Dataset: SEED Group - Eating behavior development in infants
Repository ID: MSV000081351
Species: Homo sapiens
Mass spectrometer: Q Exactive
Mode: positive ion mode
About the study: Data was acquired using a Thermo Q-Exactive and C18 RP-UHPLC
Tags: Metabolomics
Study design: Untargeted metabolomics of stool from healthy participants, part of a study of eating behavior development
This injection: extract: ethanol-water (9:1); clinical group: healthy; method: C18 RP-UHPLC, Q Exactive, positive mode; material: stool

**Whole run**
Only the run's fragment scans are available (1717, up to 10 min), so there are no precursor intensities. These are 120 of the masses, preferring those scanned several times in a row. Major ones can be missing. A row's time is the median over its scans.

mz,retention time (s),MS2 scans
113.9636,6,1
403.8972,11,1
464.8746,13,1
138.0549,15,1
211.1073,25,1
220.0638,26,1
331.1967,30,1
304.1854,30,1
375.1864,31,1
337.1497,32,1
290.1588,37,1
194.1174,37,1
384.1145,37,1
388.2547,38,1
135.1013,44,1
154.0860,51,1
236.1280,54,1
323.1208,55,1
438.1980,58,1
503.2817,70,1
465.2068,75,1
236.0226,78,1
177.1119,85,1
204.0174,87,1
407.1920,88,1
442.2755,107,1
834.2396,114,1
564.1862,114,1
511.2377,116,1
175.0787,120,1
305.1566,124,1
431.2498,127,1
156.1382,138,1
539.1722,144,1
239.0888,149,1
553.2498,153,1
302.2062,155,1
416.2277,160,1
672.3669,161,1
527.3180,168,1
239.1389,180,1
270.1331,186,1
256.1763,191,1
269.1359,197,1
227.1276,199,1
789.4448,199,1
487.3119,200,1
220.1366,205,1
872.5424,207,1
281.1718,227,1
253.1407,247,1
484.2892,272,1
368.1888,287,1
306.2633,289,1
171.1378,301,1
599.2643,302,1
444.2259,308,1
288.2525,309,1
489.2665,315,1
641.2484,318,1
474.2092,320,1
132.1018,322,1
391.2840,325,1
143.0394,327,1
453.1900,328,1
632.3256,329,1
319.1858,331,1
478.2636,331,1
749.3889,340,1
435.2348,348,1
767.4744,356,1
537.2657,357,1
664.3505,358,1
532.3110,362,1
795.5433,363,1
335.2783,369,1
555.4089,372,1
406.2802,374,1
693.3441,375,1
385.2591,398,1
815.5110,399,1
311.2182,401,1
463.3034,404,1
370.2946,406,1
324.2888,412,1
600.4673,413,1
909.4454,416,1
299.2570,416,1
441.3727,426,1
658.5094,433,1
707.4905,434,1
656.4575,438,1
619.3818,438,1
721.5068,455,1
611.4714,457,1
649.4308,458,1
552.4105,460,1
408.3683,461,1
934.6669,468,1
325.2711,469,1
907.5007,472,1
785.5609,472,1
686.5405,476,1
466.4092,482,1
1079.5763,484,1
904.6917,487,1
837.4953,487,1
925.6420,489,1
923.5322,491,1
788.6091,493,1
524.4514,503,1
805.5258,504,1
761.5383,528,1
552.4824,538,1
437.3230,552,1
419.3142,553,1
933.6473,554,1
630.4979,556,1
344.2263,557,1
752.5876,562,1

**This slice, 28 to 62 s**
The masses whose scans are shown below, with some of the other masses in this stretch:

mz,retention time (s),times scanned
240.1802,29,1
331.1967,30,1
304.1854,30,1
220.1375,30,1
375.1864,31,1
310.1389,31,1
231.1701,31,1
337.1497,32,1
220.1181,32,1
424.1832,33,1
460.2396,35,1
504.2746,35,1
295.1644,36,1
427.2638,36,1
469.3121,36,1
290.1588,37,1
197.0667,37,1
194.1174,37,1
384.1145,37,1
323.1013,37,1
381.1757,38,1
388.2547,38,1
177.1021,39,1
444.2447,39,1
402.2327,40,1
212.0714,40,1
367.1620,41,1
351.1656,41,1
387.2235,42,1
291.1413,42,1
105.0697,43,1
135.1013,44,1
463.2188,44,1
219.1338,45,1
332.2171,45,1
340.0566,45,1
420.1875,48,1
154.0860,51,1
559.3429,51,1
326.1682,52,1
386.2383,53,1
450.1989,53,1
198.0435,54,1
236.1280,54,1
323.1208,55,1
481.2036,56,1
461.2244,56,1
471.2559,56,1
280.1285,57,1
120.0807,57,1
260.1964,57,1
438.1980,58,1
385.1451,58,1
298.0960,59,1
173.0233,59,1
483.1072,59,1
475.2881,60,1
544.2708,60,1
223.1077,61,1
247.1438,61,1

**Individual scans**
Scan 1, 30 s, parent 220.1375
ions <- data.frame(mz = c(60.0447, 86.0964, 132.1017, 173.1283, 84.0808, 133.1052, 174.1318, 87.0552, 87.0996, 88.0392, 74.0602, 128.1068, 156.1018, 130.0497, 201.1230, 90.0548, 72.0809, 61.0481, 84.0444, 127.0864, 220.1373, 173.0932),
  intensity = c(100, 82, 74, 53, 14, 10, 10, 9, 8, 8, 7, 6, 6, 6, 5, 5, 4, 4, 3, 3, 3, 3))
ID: Ion formula probably C9H19N2O4+. What was isolated is the M+1 isotope of that ion. Estimated probability 0.68.

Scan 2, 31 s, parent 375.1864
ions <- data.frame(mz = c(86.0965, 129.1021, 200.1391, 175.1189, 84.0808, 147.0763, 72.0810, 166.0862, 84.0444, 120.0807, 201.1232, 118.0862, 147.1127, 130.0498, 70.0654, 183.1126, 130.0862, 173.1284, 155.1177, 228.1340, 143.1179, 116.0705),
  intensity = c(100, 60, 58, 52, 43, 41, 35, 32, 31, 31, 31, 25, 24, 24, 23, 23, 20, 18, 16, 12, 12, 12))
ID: [M+H]+ of C15H26N4O7; a weak lead is Asp-Leu-Gln, CC(C)CC(NC(=O)C(N)CC(=O)O)C(=O)NC(CCC(N)=O)C(=O)O or something close to it. Estimated probability 0.51.
Peak assignments: m/z 70.0654 C4H8N+; m/z 72.0810 C4H10N+; m/z 84.0444 C4H6NO+; m/z 84.0808 C5H10N+; m/z 86.0965 C5H12N+; m/z 116.0705 C5H10NO2+; m/z 118.0862 C5H12NO2+; m/z 120.0807 C8H10N+; m/z 129.1021 C6H13N2O+; m/z 130.0498 C5H8NO3+; m/z 130.0862 C6H12NO2+; m/z 143.1179 C7H15N2O+; m/z 147.0763 C5H11N2O3+; m/z 147.1127 C6H15N2O2+; m/z 155.1177 C8H15N2O+; m/z 166.0862 C9H12NO2+; m/z 173.1284 C8H17N2O2+; m/z 175.1189 C6H15N4O2+; m/z 183.1126 C9H15N2O2+; m/z 200.1391 C9H18N3O2+; m/z 201.1232 C9H17N2O3+; m/z 228.1340 C10H18N3O3+

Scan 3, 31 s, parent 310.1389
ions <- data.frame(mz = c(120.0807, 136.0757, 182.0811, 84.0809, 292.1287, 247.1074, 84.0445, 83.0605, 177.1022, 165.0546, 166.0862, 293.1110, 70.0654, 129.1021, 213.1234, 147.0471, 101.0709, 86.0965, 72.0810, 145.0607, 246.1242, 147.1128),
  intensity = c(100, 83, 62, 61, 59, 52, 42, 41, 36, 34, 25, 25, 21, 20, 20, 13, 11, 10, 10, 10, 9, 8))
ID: [M+H]+ of C14H19N3O5; a weak lead is Gln-Tyr, NC(=O)CCC(N)C(=O)NC(Cc1ccc(O)cc1)C(=O)O or something close to it. Estimated probability 0.54.
Peak assignments: m/z 70.0654 C4H8N+; m/z 72.0810 C4H10N+; m/z 83.0605 C4H7N2+; m/z 84.0445 C4H6NO+; m/z 84.0809 C5H10N+; m/z 86.0965 C5H12N+; m/z 101.0709 C4H9N2O+; m/z 120.0807 C8H10N+; m/z 129.1021 C6H13N2O+; m/z 136.0757 C8H10NO+; m/z 145.0607 C5H9N2O3+; m/z 147.1128 C6H15N2O2+; m/z 165.0546 C9H9O3+; m/z 166.0862 C9H12NO2+; m/z 177.1022 C10H13N2O+; m/z 182.0811 C9H12NO3+; m/z 213.1234 C10H17N2O3+; m/z 246.1242 C13H16N3O2+; m/z 247.1074 C13H15N2O3+; m/z 292.1287 C14H18N3O4+

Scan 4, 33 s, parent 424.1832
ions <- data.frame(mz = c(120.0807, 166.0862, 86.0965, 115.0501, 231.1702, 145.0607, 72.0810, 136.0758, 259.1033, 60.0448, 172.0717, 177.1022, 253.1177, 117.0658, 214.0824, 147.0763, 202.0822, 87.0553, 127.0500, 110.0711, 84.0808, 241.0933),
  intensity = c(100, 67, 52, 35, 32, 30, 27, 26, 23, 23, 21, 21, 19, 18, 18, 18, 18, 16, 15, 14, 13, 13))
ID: Fragments with one fitting formula: 172.0717 C6H10N3O3+, 147.0763 C5H11N2O3+, 145.0607 C5H9N2O3+, 136.0758 C8H10NO+, 127.0500 C5H7N2O2+, 120.0807 C8H10N+, 117.0658 C4H9N2O2+, 115.0501 C4H7N2O2+, 110.0711 C5H8N3+, 87.0553 C3H7N2O+, 86.0965 C5H12N+, 84.0808 C5H10N+, 72.0810 C4H10N+, 60.0448 C2H6NO+. Commonly read as 136.0758 (tyrosine immonium), 120.0807 (phenylalanine immonium), though other structures fit. Ranked ion formulas (unconfirmed): C16H31N3O8P+, score 0.16; C18H26N5O7+, score 0.09. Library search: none.

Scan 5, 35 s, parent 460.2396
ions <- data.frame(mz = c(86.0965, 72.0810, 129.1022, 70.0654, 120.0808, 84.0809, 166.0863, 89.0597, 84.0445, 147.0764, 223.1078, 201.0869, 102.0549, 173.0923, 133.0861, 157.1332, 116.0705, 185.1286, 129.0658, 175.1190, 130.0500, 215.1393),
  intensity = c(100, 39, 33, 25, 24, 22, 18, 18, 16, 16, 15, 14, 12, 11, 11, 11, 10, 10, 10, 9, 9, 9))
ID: Ion C19H34N5O8+, likely [M+H]+ of C19H33N5O8; structure open. Estimated probability 0.89.
Peak assignments: m/z 70.0654 C4H8N+; m/z 72.0810 C4H10N+; m/z 84.0445 C4H6NO+; m/z 84.0809 C5H10N+; m/z 86.0965 C5H12N+; m/z 89.0597 C4H9O2+; m/z 102.0549 C4H8NO2+; m/z 116.0705 C5H10NO2+; m/z 120.0808 C8H10N+; m/z 129.0658 C5H9N2O2+; m/z 129.1022 C6H13N2O+; m/z 130.0500 C5H8NO3+; m/z 147.0764 C5H11N2O3+; m/z 157.1332 C8H17N2O+; m/z 166.0863 C9H12NO2+; m/z 173.0923 C7H13N2O3+; m/z 175.1190 C6H15N4O2+; m/z 185.1286 C9H17N2O2+; m/z 201.0869 C8H13N2O4+; m/z 215.1393 C10H19N2O3+; m/z 223.1078 C11H15N2O3+

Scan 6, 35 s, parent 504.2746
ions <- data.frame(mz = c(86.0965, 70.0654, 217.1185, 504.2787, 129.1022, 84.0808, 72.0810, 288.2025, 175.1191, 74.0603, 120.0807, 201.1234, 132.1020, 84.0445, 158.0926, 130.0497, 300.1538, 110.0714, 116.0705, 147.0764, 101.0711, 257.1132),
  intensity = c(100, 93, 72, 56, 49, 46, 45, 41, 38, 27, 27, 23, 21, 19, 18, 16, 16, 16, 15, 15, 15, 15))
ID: Fragments with one fitting formula: 147.0764 C5H11N2O3+, 132.1020 C6H14NO2+, 130.0497 C5H8NO3+, 129.1022 C6H13N2O+, 120.0807 C8H10N+, 116.0705 C5H10NO2+, 101.0711 C4H9N2O+, 86.0965 C5H12N+, 84.0808 C5H10N+, 84.0445 C4H6NO+, 74.0603 C3H8NO+, 72.0810 C4H10N+, 70.0654 C4H8N+. Commonly read as 120.0807 (phenylalanine immonium), 86.0965 (leucine or isoleucine immonium), 84.0808 (lysine or pipecolate immonium), though other structures fit. No confident formula. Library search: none.

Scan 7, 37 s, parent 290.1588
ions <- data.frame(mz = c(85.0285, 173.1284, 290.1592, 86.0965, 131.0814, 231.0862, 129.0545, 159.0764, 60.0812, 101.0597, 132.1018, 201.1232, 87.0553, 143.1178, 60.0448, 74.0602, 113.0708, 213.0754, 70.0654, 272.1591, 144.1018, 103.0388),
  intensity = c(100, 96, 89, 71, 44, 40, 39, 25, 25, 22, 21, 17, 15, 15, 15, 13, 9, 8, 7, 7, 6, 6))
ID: Level 3: CAR 6:1;O2 | C13H23NO6 | [M+H]+.
Peak assignments: m/z 60.0448 C2H6NO+; m/z 60.0812 C3H10N+; m/z 70.0654 C4H8N+; m/z 74.0602 C3H8NO+; m/z 85.0285 C4H5O2+; m/z 86.0965 C5H12N+; m/z 101.0597 C5H9O2+; m/z 103.0388 C4H7O3+; m/z 129.0545 C6H9O3+; m/z 132.1018 C6H14NO2+; m/z 144.1018 C7H14NO2+; m/z 213.0754 C10H13O5+; m/z 231.0862 C10H15O6+; m/z 290.1592 precursor

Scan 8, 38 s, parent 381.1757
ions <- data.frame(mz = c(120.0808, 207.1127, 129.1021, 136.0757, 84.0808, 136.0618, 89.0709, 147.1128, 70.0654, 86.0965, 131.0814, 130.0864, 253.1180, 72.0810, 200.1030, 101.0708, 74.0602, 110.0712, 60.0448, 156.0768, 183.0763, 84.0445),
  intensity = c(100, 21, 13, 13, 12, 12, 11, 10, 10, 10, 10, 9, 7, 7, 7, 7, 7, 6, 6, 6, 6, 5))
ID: Ion C17H25N4O6+, likely [M+H]+ of C17H24N4O6; structure open. Estimated probability 0.90.
Chance of each structure for C17H24N4O6 [M+H]+: Gln-Phe-Ser, NC(=O)CCC(N)C(=O)NC(Cc1ccccc1)C(=O)NC(CO)C(=O)O: 9%; CC(NC(=O)CN)C(=O)NC(Cc1ccccc1)C(=O)NC(CO)C(=O)O (in silico): 4%; not listed: 87%
Peak assignments: m/z 60.0448 C2H6NO+; m/z 70.0654 C4H8N+; m/z 72.0810 C4H10N+; m/z 74.0602 C3H8NO+; m/z 84.0445 C4H6NO+; m/z 84.0808 C5H10N+; m/z 86.0965 C5H12N+; m/z 89.0709 C3H9N2O+; m/z 101.0708 C4H9N2O+; m/z 110.0712 C5H8N3+; m/z 120.0808 C8H10N+; m/z 129.1021 C6H13N2O+; m/z 130.0864 C6H12NO2+; m/z 131.0814 C5H11N2O2+; m/z 136.0757 C8H10NO+; m/z 147.1128 C6H15N2O2+; m/z 156.0768 C6H10N3O2+; m/z 183.0763 C8H11N2O3+; m/z 200.1030 C8H14N3O3+; m/z 207.1127 C11H15N2O2+; m/z 253.1180 C12H17N2O4+

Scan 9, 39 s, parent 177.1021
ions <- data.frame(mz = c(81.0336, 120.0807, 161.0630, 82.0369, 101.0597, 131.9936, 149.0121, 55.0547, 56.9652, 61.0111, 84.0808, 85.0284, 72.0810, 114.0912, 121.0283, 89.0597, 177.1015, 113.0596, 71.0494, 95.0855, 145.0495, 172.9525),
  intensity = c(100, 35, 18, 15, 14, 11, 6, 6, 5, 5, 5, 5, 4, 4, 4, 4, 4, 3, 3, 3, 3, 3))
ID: Ion C10H13N2O+, likely [M+H]+ of C10H12N2O; structure open. Estimated probability 0.84.
Peak assignments: m/z 55.0547 C4H7+; m/z 72.0810 C4H10N+; m/z 81.0336 C5H5O+; m/z 84.0808 C5H10N+; m/z 120.0807 C8H10N+; m/z 177.1015 precursor

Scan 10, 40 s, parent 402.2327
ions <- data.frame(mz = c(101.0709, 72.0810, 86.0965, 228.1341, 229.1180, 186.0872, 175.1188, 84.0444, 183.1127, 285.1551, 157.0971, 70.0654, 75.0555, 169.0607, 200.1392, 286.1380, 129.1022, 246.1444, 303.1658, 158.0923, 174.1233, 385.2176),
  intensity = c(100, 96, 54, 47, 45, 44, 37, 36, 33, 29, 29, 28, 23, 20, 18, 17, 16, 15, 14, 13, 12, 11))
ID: Ion C17H32N5O6+, likely [M+H]+ of C17H31N5O6; structure open. Estimated probability 0.78.
Chance of each structure for C17H31N5O6 [M+H]+: CC(C)C(N)C(=O)NCC(=O)NC(CCC(N)=O)C(=O)NC(C(=O)O)C(C)C (in silico): 5%; CC(C)C(N)C(=O)NC(CCC(N)=O)C(=O)NCC(=O)NC(C(=O)O)C(C)C (in silico): 5%; not listed: 90%
Peak assignments: m/z 70.0654 C4H8N+; m/z 72.0810 C4H10N+; m/z 75.0555 C2H7N2O+; m/z 84.0444 C4H6NO+; m/z 86.0965 C5H12N+; m/z 101.0709 C4H9N2O+; m/z 129.1022 C6H13N2O+; m/z 157.0971 C7H13N2O2+; m/z 158.0923 C6H12N3O2+; m/z 169.0607 C7H9N2O3+; m/z 174.1233 C7H16N3O2+; m/z 175.1188 C6H15N4O2+; m/z 183.1127 C9H15N2O2+; m/z 186.0872 C7H12N3O3+; m/z 200.1392 C9H18N3O2+; m/z 228.1341 C10H18N3O3+; m/z 229.1180 C10H17N2O4+; m/z 246.1444 C10H20N3O4+; m/z 285.1551 C12H21N4O4+; m/z 303.1658 C12H23N4O5+

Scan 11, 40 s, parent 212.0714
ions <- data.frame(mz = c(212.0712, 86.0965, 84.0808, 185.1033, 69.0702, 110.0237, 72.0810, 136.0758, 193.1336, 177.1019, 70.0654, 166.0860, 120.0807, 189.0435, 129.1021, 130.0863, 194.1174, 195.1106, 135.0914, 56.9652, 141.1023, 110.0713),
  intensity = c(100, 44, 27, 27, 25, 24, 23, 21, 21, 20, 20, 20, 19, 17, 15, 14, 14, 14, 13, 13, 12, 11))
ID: Ion formula probably C8H15NNaO2S+. Another ion of the same compound would help confirm this.

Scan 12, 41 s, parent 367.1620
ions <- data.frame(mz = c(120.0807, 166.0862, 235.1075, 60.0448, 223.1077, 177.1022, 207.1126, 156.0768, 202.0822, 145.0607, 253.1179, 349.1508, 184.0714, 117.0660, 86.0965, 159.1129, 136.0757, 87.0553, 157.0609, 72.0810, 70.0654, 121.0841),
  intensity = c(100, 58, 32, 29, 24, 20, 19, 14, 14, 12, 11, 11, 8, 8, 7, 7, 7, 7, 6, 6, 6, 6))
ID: [M+H]+ of C16H22N4O6; a weak lead is NC(CO)C(=O)NCC(=O)NCC(=O)NC(Cc1ccccc1)C(=O)O or something close to it. Estimated probability 0.52. Class: Polypeptides.
Chance of each structure for C16H22N4O6 [M+H]+: NC(CO)C(=O)NCC(=O)NCC(=O)NC(Cc1ccccc1)C(=O)O: 26%; not listed: 74%
Peak assignments: m/z 60.0448 C2H6NO+; m/z 70.0654 C4H8N+; m/z 72.0810 C4H10N+; m/z 86.0965 C5H12N+; m/z 87.0553 C3H7N2O+; m/z 117.0660 C4H9N2O2+; m/z 120.0807 C8H10N+; m/z 136.0757 C8H10NO+; m/z 145.0607 C5H9N2O3+; m/z 156.0768 C6H10N3O2+; m/z 157.0609 C6H9N2O3+; m/z 159.1129 C7H15N2O2+; m/z 166.0862 C9H12NO2+; m/z 177.1022 C10H13N2O+; m/z 184.0714 C7H10N3O3+; m/z 202.0822 C7H12N3O4+; m/z 207.1126 C11H15N2O2+; m/z 223.1077 C11H15N2O3+; m/z 235.1075 C12H15N2O3+; m/z 253.1179 C12H17N2O4+; m/z 349.1508 C16H21N4O5+

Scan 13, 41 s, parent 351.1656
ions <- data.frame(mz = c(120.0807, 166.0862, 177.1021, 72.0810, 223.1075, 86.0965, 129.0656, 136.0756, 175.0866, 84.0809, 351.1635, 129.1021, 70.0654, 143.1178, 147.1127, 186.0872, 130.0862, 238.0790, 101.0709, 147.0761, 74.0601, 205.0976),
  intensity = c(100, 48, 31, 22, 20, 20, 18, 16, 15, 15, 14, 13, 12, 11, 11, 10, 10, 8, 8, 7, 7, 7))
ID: Ion formula probably C16H23N4O5+. Estimated probability 0.75.
Chance of each structure for C16H22N4O5 [M+H]+: CC(N)C(=O)NCC(=O)NCC(=O)NC(Cc1ccccc1)C(=O)O (in silico): 21%; not listed: 79%
Peak assignments: m/z 70.0654 C4H8N+; m/z 72.0810 C4H10N+; m/z 74.0601 C3H8NO+; m/z 84.0809 C5H10N+; m/z 86.0965 C5H12N+; m/z 101.0709 C4H9N2O+; m/z 120.0807 C8H10N+; m/z 129.0656 C5H9N2O2+; m/z 129.1021 C6H13N2O+; m/z 130.0862 C6H12NO2+; m/z 136.0756 C8H10NO+; m/z 143.1178 C7H15N2O+; m/z 147.0761 C5H11N2O3+; m/z 147.1127 C6H15N2O2+; m/z 166.0862 C9H12NO2+; m/z 175.0866 C10H11N2O+; m/z 177.1021 C10H13N2O+; m/z 186.0872 C7H12N3O3+; m/z 205.0976 C11H13N2O2+; m/z 223.1075 C11H15N2O3+; m/z 351.1635 precursor

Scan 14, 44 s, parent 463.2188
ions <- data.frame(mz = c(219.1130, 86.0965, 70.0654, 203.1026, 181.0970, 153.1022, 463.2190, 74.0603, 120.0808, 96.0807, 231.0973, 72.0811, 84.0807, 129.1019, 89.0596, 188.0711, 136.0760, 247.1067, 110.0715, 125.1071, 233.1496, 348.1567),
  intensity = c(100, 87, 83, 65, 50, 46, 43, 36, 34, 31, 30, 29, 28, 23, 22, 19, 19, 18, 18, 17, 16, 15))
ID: Fragments with one fitting formula: 153.1022 C8H13N2O+, 136.0760 C8H10NO+, 125.1071 C7H13N2+, 120.0808 C8H10N+, 96.0807 C6H10N+, 89.0596 C4H9O2+, 86.0965 C5H12N+, 84.0807 C5H10N+, 74.0603 C3H8NO+, 72.0811 C4H10N+, 70.0654 C4H8N+. Commonly read as 136.0760 (tyrosine immonium), 120.0808 (phenylalanine immonium), 89.0596 (polyethylene glycol unit), though other structures fit. Ranked ion formulas (unconfirmed): C22H31N4O7+, score 0.08. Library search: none.

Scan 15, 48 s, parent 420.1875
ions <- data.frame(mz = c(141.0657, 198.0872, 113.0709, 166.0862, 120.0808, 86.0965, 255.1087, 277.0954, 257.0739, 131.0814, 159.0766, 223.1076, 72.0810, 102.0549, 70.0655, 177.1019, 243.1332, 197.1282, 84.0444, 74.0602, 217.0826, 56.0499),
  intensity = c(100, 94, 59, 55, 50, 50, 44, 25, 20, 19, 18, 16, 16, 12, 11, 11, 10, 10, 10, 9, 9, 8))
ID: Ion C19H26N5O6+, likely [M+H]+ of C19H25N5O6; structure open. Estimated probability 0.80.
Peak assignments: m/z 56.0499 C3H6N+; m/z 70.0655 C4H8N+; m/z 72.0810 C4H10N+; m/z 74.0602 C3H8NO+; m/z 84.0444 C4H6NO+; m/z 86.0965 C5H12N+; m/z 102.0549 C4H8NO2+; m/z 113.0709 C5H9N2O+; m/z 120.0808 C8H10N+; m/z 131.0814 C5H11N2O2+; m/z 141.0657 C6H9N2O2+; m/z 159.0766 C6H11N2O3+; m/z 166.0862 C9H12NO2+; m/z 177.1019 C10H13N2O+; m/z 197.1282 C10H17N2O2+; m/z 198.0872 C8H12N3O3+; m/z 217.0826 C8H13N2O5+; m/z 223.1076 C11H15N2O3+; m/z 243.1332 C11H19N2O4+; m/z 255.1087 C10H15N4O4+; m/z 277.0954 C14H15NO5+•

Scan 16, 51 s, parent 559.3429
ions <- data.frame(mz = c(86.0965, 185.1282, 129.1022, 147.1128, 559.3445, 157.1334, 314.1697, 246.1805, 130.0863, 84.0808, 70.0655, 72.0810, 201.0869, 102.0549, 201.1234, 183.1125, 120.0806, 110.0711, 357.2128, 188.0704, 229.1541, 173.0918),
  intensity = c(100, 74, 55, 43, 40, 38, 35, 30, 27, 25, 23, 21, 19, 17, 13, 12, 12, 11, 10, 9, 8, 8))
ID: Fragments with one fitting formula: 173.0918 C7H13N2O3+, 157.1334 C8H17N2O+, 147.1128 C6H15N2O2+, 130.0863 C6H12NO2+, 129.1022 C6H13N2O+, 120.0806 C8H10N+, 110.0711 C5H8N3+, 102.0549 C4H8NO2+, 86.0965 C5H12N+, 84.0808 C5H10N+, 72.0810 C4H10N+, 70.0655 C4H8N+. Commonly read as 86.0965 (leucine or isoleucine immonium), 84.0808 (lysine or pipecolate immonium), 70.0655 (proline immonium), though other structures fit. No confident formula. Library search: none.

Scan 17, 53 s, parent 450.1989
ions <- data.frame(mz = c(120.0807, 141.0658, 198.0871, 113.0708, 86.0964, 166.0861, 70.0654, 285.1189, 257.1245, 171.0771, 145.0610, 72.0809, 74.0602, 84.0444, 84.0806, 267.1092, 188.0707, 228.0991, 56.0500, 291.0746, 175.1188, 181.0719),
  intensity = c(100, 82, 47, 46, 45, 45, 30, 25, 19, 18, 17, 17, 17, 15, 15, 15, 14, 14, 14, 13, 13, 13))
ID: Fragments with one fitting formula: 145.0610 C5H9N2O3+, 141.0658 C6H9N2O2+, 120.0807 C8H10N+, 113.0708 C5H9N2O+, 86.0964 C5H12N+, 84.0806 C5H10N+, 84.0444 C4H6NO+, 74.0602 C3H8NO+, 72.0809 C4H10N+, 70.0654 C4H8N+, 56.0500 C3H6N+. Commonly read as 120.0807 (phenylalanine immonium), 86.0964 (leucine or isoleucine immonium), 84.0444 (glutamate or glutamine fragment), though other structures fit. No confident formula. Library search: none.

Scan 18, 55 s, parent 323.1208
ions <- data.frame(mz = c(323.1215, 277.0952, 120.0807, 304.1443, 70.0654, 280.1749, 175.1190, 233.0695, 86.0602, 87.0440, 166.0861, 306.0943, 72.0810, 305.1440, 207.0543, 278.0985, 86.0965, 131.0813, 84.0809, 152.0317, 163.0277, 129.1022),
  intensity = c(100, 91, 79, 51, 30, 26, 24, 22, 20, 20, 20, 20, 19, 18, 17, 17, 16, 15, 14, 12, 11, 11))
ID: Precursor loses NH3 to 306.0943. Fragments with one fitting formula: 131.0813 C5H11N2O2+, 129.1022 C6H13N2O+, 120.0807 C8H10N+, 87.0440 C4H7O2+, 86.0965 C5H12N+, 86.0602 C4H8NO+, 84.0809 C5H10N+, 72.0810 C4H10N+, 70.0654 C4H8N+. Commonly read as 120.0807 (phenylalanine immonium), 86.0965 (leucine or isoleucine immonium), 84.0809 (lysine or pipecolate immonium), though other structures fit. No confident formula. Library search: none.

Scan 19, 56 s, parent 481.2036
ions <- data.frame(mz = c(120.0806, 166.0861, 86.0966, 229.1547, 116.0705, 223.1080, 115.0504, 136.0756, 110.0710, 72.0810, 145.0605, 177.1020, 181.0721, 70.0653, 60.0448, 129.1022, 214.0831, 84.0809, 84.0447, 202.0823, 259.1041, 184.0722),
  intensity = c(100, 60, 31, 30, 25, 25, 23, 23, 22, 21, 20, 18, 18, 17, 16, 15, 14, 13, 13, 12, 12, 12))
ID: Fragments with one fitting formula: 145.0605 C5H9N2O3+, 136.0756 C8H10NO+, 129.1022 C6H13N2O+, 120.0806 C8H10N+, 116.0705 C5H10NO2+, 115.0504 C4H7N2O2+, 110.0710 C5H8N3+, 86.0966 C5H12N+, 84.0809 C5H10N+, 84.0447 C4H6NO+, 72.0810 C4H10N+, 70.0653 C4H8N+, 60.0448 C2H6NO+. Commonly read as 136.0756 (tyrosine immonium), 120.0806 (phenylalanine immonium), 110.0710 (histidine immonium), though other structures fit. Ranked ion formulas (unconfirmed): C20H29N6O8+, score 0.08. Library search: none.

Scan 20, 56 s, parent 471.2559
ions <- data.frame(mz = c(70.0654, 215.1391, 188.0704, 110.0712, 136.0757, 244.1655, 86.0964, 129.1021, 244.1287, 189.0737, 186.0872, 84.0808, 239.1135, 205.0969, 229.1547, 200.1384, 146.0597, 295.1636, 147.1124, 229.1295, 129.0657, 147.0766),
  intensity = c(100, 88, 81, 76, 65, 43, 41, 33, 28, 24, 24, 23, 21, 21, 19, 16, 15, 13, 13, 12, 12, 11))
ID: Ion C20H35N6O7+, likely [M+H]+ of C20H34N6O7; structure open. This scan alone may not settle the call. Estimated probability 0.86.
Peak assignments: m/z 70.0654 C4H8N+; m/z 84.0808 C5H10N+; m/z 86.0964 C5H12N+; m/z 110.0712 C5H8N3+; m/z 129.0657 C5H9N2O2+; m/z 129.1021 C6H13N2O+; m/z 136.0757 C8H10NO+; m/z 146.0597 C9H8NO+; m/z 147.0766 C5H11N2O3+; m/z 147.1124 C6H15N2O2+; m/z 186.0872 C7H12N3O3+; m/z 188.0704 C11H10NO2+; m/z 200.1384 C9H18N3O2+; m/z 205.0969 C11H13N2O2+; m/z 215.1391 C10H19N2O3+; m/z 229.1295 C9H17N4O3+; m/z 229.1547 C11H21N2O3+; m/z 244.1287 C10H18N3O4+; m/z 244.1655 C11H22N3O3+

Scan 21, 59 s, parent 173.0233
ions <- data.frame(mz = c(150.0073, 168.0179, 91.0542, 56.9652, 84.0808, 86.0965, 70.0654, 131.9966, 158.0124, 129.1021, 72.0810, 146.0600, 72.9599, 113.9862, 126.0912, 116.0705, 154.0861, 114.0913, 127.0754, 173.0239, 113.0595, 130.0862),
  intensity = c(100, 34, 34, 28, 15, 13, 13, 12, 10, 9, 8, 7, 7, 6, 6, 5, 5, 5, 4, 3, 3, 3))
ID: No confident formula. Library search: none.

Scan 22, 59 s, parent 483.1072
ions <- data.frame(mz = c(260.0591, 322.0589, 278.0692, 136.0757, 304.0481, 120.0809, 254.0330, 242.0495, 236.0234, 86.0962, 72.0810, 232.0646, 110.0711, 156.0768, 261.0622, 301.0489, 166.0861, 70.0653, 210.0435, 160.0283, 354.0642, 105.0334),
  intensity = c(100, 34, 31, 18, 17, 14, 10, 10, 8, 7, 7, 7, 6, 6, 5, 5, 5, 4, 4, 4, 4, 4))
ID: Fragments with one fitting formula: 156.0768 C6H10N3O2+, 136.0757 C8H10NO+, 120.0809 C8H10N+, 110.0711 C5H8N3+, 86.0962 C5H12N+, 72.0810 C4H10N+. Commonly read as 136.0757 (tyrosine immonium), though other structures fit. Ranked ion formulas (unconfirmed): C21H19N6O6S+, score 0.13. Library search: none.

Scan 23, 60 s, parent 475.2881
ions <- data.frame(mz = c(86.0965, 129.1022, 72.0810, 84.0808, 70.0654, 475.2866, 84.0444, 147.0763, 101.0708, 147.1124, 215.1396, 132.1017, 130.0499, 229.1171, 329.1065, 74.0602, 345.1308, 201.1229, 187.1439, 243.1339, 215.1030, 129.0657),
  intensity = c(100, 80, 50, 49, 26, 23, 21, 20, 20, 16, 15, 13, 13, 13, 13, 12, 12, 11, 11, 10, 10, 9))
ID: Fragments with one fitting formula: 147.1124 C6H15N2O2+, 147.0763 C5H11N2O3+, 132.1017 C6H14NO2+, 130.0499 C5H8NO3+, 129.1022 C6H13N2O+, 129.0657 C5H9N2O2+, 101.0708 C4H9N2O+, 86.0965 C5H12N+, 84.0808 C5H10N+, 84.0444 C4H6NO+, 74.0602 C3H8NO+, 72.0810 C4H10N+, 70.0654 C4H8N+. Commonly read as 86.0965 (leucine or isoleucine immonium), 84.0808 (lysine or pipecolate immonium), 84.0444 (glutamate or glutamine fragment), though other structures fit. No confident formula. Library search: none.

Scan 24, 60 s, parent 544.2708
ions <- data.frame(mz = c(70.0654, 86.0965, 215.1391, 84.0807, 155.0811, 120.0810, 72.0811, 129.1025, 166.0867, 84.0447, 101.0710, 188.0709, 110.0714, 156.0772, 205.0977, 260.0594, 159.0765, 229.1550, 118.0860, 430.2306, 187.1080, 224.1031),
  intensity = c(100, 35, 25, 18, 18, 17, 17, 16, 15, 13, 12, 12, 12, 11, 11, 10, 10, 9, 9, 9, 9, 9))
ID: Ion formula probably C22H38N7O9+. Another ion of the same compound would help confirm this. Estimated probability 0.51.
Peak assignments: m/z 70.0654 C4H8N+; m/z 72.0811 C4H10N+; m/z 84.0447 C4H6NO+; m/z 84.0807 C5H10N+; m/z 86.0965 C5H12N+; m/z 101.0710 C4H9N2O+; m/z 110.0714 C5H8N3+; m/z 118.0860 C5H12NO2+; m/z 120.0810 C8H10N+; m/z 129.1025 C6H13N2O+; m/z 155.0811 C7H11N2O2+; m/z 156.0772 C6H10N3O2+; m/z 159.0765 C6H11N2O3+; m/z 166.0867 C9H12NO2+; m/z 187.1080 C8H15N2O3+; m/z 188.0709 C11H10NO2+; m/z 205.0977 C11H13N2O2+; m/z 215.1391 C10H19N2O3+; m/z 224.1031 C10H14N3O3+; m/z 229.1550 C11H21N2O3+; m/z 430.2306 C18H32N5O7+

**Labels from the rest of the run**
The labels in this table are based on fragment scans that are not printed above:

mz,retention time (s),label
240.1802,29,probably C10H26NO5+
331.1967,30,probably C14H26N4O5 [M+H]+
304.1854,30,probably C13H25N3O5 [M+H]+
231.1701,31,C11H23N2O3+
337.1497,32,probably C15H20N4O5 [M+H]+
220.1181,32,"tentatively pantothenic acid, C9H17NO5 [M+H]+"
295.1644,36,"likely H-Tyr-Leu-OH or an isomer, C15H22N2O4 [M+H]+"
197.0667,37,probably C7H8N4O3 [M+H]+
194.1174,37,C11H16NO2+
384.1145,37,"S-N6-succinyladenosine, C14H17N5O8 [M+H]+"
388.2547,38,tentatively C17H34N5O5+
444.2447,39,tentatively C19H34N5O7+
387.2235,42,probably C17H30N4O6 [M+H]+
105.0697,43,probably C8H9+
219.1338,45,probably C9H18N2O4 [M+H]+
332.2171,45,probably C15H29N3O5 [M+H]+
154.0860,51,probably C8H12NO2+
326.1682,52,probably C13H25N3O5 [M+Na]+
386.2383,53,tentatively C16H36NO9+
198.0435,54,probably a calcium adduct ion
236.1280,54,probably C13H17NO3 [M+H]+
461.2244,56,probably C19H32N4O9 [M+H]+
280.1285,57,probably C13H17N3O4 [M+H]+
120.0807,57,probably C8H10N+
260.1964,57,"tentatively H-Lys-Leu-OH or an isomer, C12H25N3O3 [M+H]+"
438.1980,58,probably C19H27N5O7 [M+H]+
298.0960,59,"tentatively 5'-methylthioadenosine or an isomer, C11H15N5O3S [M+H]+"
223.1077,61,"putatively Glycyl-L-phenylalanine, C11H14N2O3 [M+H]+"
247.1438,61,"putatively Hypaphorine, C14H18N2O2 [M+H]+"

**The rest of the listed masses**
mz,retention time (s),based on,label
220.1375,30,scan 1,perhaps an isotope peak of C9H19N2O4+
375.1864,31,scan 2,"tentatively Asp-Leu-Gln or an isomer, C15H26N4O7 [M+H]+"
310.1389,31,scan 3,"tentatively Gln-Tyr or an isomer, C14H19N3O5 [M+H]+"
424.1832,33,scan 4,unassigned
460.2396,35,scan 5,probably C19H33N5O8 [M+H]+
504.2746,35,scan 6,unassigned
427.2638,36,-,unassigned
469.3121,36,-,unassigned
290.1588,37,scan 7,"CAR 6:1;O2, C13H23NO6 [M+H]+"
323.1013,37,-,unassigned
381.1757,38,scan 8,probably C17H24N4O6 [M+H]+
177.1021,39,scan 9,probably C10H12N2O [M+H]+
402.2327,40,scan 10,probably C17H31N5O6 [M+H]+
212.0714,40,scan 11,tentatively C8H15NNaO2S+
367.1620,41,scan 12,"tentatively NC(CO)C(=O)NCC(=O)NCC(=O)NC(Cc1ccccc1)C(=O)O or an isomer, C16H22N4O6 [M+H]+"
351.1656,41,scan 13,tentatively C16H23N4O5+
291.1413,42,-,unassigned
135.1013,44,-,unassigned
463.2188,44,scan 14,unassigned
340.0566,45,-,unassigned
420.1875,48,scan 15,probably C19H25N5O6 [M+H]+
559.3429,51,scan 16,unassigned
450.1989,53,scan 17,unassigned
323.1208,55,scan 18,unassigned
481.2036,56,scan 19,unassigned
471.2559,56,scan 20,probably C20H34N6O7 [M+H]+
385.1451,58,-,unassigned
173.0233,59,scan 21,unassigned
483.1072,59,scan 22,unassigned
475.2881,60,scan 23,unassigned
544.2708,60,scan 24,tentatively C22H38N7O9+